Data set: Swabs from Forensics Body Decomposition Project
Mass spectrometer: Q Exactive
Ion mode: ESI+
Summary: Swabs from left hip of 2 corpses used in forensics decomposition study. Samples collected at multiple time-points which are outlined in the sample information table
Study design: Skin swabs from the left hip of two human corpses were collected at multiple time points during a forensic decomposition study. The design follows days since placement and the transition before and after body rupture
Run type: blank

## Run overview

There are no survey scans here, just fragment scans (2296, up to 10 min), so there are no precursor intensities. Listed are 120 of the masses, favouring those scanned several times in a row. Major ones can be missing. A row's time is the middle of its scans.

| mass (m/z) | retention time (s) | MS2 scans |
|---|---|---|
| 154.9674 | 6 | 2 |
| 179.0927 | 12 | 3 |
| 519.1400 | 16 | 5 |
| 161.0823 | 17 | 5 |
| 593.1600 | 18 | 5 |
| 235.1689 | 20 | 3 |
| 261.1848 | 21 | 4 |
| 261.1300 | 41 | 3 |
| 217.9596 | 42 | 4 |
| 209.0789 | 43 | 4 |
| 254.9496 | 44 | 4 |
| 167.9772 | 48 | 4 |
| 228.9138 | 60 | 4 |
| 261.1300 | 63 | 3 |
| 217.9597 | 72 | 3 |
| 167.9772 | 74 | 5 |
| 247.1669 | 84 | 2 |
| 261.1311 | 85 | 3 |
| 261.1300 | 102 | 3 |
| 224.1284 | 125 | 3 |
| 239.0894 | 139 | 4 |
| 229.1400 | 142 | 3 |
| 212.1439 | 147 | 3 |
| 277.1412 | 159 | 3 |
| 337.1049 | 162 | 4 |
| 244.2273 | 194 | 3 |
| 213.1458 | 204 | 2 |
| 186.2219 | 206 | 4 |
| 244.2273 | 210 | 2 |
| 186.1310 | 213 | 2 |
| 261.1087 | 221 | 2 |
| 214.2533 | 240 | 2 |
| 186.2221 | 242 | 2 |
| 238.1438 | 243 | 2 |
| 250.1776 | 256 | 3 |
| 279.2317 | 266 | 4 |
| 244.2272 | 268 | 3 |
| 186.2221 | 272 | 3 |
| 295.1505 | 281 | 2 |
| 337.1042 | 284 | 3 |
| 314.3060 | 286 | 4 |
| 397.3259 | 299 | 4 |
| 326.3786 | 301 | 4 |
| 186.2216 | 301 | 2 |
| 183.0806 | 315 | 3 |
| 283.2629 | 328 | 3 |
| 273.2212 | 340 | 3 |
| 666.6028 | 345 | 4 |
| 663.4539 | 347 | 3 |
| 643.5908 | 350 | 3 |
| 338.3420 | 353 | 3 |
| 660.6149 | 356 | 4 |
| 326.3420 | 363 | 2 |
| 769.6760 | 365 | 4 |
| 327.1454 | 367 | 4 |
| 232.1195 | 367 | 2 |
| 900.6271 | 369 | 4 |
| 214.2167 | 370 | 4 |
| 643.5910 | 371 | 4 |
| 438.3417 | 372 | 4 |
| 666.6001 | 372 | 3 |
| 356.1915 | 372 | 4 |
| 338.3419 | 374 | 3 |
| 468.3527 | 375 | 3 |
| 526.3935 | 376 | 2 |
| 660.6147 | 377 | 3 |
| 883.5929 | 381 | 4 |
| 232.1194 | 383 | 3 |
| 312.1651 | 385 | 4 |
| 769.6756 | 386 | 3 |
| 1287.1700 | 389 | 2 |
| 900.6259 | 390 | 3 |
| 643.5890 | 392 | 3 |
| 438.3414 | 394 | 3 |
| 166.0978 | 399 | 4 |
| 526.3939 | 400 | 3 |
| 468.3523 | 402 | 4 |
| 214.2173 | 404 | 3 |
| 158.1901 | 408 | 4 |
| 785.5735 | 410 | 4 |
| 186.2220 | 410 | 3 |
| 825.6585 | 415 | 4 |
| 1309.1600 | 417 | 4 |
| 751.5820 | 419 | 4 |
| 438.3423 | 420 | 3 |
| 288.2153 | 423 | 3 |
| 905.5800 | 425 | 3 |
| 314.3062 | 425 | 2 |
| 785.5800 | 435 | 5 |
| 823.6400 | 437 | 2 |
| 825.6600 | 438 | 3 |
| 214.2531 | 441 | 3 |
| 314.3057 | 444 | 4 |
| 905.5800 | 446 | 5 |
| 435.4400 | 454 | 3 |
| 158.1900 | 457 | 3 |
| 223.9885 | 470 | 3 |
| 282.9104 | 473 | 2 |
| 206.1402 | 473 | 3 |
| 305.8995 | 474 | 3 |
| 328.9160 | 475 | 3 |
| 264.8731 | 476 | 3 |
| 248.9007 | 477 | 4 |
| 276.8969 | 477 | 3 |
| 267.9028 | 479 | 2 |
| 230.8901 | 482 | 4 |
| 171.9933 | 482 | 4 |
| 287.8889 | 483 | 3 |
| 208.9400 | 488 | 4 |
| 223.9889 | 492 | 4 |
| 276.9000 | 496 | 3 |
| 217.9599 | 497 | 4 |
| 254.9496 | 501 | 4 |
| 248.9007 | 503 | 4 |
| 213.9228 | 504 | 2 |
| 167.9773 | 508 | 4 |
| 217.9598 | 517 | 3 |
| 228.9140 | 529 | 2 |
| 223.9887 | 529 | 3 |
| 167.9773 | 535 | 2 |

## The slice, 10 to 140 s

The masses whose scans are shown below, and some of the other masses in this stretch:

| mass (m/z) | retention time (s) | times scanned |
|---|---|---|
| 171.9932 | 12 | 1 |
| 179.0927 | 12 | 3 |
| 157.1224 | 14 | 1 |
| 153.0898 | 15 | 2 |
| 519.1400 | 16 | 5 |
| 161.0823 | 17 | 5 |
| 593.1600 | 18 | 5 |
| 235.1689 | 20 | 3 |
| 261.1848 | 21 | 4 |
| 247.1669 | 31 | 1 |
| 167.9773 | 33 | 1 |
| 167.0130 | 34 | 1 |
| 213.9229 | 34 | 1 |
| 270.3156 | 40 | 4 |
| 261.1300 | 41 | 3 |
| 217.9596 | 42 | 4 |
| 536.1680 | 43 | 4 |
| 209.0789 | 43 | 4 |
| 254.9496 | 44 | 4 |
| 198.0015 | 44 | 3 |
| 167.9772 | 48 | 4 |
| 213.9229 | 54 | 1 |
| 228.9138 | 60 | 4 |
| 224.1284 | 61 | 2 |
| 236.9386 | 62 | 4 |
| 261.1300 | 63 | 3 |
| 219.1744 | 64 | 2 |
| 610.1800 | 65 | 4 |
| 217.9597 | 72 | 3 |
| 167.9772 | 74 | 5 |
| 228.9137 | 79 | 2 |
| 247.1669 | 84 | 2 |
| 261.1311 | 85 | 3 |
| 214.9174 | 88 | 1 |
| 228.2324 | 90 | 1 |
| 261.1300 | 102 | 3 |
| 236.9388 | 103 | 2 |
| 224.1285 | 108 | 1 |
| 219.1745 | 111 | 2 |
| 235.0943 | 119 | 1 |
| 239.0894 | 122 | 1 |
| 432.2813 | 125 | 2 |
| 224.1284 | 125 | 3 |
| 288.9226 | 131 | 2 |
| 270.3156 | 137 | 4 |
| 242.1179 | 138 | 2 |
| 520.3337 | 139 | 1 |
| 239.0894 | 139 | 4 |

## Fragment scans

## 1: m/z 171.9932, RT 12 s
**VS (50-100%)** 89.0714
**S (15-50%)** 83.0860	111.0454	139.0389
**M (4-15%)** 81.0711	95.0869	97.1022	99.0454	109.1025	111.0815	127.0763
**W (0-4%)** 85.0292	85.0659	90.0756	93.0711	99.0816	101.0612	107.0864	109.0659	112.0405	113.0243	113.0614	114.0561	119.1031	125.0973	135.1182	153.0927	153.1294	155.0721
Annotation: Not annotated.

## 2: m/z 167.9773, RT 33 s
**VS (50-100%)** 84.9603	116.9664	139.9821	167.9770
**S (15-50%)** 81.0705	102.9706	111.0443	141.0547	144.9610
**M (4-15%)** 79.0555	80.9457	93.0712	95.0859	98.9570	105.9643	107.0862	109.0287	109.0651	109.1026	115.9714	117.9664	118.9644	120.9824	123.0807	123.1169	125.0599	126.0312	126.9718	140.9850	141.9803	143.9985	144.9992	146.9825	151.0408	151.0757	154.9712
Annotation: Reads as inorganic or metal-containing ion. Estimated probability 0.80.

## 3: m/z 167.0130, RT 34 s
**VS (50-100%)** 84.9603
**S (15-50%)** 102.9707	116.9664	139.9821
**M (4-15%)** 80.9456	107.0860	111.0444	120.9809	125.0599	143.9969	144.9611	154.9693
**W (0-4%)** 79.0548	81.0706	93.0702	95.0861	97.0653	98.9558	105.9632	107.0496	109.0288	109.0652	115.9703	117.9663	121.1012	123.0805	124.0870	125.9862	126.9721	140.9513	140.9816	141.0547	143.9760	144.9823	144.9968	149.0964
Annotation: Reads as inorganic or metal-containing ion. Estimated probability 0.80.

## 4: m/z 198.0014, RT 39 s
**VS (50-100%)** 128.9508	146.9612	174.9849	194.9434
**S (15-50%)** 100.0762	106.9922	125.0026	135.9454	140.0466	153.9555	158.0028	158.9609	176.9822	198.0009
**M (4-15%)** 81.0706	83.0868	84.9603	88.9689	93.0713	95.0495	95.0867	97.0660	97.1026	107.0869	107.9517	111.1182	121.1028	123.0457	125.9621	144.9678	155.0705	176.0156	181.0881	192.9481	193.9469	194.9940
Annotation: Likely calcium adduct ion: CaC7H10O2S+. Estimated probability 0.71.

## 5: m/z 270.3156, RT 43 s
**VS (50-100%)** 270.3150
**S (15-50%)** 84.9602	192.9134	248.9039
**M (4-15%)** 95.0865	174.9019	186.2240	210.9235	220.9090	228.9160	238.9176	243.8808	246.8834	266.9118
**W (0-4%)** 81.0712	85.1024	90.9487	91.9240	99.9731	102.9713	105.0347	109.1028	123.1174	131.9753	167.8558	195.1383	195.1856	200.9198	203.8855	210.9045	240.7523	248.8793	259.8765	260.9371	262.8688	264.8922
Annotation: The ion is C18H40N+. This scan alone may not settle the call.

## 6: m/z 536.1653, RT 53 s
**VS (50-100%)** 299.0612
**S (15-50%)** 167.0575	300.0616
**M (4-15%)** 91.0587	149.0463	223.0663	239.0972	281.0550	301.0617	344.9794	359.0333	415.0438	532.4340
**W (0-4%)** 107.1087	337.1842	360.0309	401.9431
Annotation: Reads as siloxane background ion. Estimated probability 0.95.

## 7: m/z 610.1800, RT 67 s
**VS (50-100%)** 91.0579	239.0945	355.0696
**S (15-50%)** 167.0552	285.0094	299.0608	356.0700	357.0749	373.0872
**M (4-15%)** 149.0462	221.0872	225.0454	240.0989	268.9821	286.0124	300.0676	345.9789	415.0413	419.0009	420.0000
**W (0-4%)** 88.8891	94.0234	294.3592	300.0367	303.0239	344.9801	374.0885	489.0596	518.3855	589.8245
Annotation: Reads as siloxane background ion. Estimated probability 0.95.

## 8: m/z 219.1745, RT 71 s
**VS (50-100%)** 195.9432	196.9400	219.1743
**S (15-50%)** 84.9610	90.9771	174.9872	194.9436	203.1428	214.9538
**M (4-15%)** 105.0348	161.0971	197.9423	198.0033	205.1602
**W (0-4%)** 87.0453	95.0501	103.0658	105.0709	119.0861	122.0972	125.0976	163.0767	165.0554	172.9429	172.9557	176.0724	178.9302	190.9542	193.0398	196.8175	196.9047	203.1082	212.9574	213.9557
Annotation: Ion formula probably C15H23O+. The call may need more than this one scan. Much of the strong signal is not assigned to this ion.

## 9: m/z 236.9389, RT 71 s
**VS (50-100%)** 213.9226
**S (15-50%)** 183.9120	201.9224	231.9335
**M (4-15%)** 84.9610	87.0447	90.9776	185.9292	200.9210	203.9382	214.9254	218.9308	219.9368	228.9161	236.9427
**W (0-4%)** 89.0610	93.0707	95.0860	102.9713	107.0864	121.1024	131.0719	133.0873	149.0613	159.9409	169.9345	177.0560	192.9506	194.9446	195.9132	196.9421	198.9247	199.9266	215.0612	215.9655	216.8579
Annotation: Reads as inorganic or metal-containing ion. Estimated probability 0.80.

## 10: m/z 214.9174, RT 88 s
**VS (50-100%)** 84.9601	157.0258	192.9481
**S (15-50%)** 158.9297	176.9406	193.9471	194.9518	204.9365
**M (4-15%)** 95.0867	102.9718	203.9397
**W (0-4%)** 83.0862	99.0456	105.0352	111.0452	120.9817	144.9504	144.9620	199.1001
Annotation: Reads as inorganic or metal-containing ion. Estimated probability 0.80.

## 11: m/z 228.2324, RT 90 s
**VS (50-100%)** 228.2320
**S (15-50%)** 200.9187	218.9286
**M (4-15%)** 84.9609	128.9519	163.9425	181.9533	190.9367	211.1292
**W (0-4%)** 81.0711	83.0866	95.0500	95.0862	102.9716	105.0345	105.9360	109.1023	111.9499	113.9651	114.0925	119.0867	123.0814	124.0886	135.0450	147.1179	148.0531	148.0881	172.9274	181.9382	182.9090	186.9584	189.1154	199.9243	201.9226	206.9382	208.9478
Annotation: Reads as inorganic or metal-containing ion. This scan alone may not settle the call. Estimated probability 0.78.

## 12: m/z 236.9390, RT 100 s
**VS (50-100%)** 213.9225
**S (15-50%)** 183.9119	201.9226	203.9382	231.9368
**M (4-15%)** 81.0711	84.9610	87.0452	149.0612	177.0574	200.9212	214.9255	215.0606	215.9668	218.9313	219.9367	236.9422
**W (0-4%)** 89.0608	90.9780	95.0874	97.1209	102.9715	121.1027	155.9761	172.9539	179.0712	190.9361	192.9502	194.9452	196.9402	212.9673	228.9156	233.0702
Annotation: Reads as inorganic or metal-containing ion. Estimated probability 0.80.

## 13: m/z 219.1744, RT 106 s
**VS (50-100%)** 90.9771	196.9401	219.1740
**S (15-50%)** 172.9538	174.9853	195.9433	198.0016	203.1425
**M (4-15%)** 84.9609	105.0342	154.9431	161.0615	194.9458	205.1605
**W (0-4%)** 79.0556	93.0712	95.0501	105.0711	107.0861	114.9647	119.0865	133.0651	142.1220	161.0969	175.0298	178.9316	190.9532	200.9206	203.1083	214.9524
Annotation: Ion formula probably C15H23O+. The call may need more than this one scan. Much of the strong signal is not assigned to this ion.

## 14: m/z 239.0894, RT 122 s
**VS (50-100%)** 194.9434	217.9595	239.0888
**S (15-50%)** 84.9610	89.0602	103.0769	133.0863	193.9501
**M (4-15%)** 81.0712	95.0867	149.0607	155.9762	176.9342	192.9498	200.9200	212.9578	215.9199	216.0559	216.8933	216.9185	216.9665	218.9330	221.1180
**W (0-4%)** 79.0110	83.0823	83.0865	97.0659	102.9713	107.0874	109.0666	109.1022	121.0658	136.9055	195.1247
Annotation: Small ions: 133.0863 C6H13O3+, 89.0602 C4H9O2+. Possible markers: 133.0863 (polyethylene glycol unit), 89.0602 (polyethylene glycol unit).

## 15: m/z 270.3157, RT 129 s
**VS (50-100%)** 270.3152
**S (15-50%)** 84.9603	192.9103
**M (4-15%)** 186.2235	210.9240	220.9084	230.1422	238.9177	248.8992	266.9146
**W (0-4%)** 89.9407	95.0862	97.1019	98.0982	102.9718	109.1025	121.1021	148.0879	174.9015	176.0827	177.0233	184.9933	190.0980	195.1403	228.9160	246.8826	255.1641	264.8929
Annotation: Ion formula probably C18H40N+. This scan alone may not settle the call.

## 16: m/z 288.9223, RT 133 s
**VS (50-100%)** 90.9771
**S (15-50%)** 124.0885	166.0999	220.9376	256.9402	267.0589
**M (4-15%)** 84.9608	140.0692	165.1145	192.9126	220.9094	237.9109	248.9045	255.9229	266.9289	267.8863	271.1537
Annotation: Reads as inorganic or metal-containing ion. Estimated probability 0.80.

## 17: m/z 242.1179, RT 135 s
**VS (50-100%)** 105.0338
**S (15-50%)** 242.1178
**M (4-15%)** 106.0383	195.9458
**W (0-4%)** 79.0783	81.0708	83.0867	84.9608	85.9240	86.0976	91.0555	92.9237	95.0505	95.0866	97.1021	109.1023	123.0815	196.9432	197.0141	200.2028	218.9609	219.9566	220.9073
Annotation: Ion formula probably C15H16NO2+. The call may need more than this one scan. Estimated probability 0.62.
Peak assignments: 242.1178 C15H16NO2+ precursor; 105.0338 C7H5O+ (loss of C8H11NO)

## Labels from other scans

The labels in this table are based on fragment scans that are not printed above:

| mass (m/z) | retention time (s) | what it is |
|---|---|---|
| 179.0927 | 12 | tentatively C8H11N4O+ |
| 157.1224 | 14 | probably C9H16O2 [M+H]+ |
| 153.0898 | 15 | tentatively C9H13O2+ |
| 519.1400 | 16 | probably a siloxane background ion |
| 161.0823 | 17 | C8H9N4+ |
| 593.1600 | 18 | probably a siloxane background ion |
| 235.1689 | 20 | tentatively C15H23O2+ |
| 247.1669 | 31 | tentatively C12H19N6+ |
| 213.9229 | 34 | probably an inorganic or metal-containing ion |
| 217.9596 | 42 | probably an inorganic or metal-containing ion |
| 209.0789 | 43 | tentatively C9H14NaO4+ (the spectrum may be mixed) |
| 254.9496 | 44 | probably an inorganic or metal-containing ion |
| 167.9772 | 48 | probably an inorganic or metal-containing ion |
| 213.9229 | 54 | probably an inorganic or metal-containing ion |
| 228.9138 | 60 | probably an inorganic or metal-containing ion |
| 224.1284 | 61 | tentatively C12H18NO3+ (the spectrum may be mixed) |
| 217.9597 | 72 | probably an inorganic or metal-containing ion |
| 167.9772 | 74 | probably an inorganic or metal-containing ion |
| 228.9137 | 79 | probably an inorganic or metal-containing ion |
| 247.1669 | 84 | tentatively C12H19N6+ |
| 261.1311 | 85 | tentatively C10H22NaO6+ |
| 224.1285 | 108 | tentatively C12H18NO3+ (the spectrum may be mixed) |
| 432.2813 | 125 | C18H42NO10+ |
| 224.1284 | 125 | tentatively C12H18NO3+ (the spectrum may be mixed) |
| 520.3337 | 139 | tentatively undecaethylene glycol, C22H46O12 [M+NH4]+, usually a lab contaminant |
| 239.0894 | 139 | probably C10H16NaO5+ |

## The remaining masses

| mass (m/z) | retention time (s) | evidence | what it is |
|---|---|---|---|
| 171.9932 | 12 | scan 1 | unknown |
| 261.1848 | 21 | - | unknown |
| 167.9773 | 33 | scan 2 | probably an inorganic or metal-containing ion |
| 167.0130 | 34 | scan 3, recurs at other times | probably an inorganic or metal-containing ion (perhaps background, or a peak's tail) |
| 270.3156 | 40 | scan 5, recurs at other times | probably C18H40N+ (perhaps background, or a peak's tail) |
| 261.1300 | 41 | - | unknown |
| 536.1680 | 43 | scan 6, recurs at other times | probably a siloxane background ion (perhaps background, or a peak's tail) |
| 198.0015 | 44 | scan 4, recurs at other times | probably a calcium adduct ion (perhaps background, or a peak's tail) |
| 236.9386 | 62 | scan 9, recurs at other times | probably an inorganic or metal-containing ion (perhaps background, or a peak's tail) |
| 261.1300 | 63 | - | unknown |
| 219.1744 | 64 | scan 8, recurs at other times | tentatively C15H23O+ (the spectrum may be mixed) (perhaps background, or a peak's tail) |
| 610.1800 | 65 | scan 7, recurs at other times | probably a siloxane background ion (perhaps background, or a peak's tail) |
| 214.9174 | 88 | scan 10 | probably an inorganic or metal-containing ion |
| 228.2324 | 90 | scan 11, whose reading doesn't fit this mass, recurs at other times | unknown (perhaps background, or a peak's tail) |
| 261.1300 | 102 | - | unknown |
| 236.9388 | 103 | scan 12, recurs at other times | probably an inorganic or metal-containing ion (perhaps background, or a peak's tail) |
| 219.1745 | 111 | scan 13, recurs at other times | tentatively C15H23O+ (the spectrum may be mixed) (perhaps background, or a peak's tail) |
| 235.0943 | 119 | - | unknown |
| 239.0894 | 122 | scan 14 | unknown |
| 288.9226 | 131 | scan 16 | probably an inorganic or metal-containing ion |
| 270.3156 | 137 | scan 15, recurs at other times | tentatively C18H40N+ (perhaps background, or a peak's tail) |
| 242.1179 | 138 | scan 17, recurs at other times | tentatively C15H16NO2+ (perhaps background, or a peak's tail) |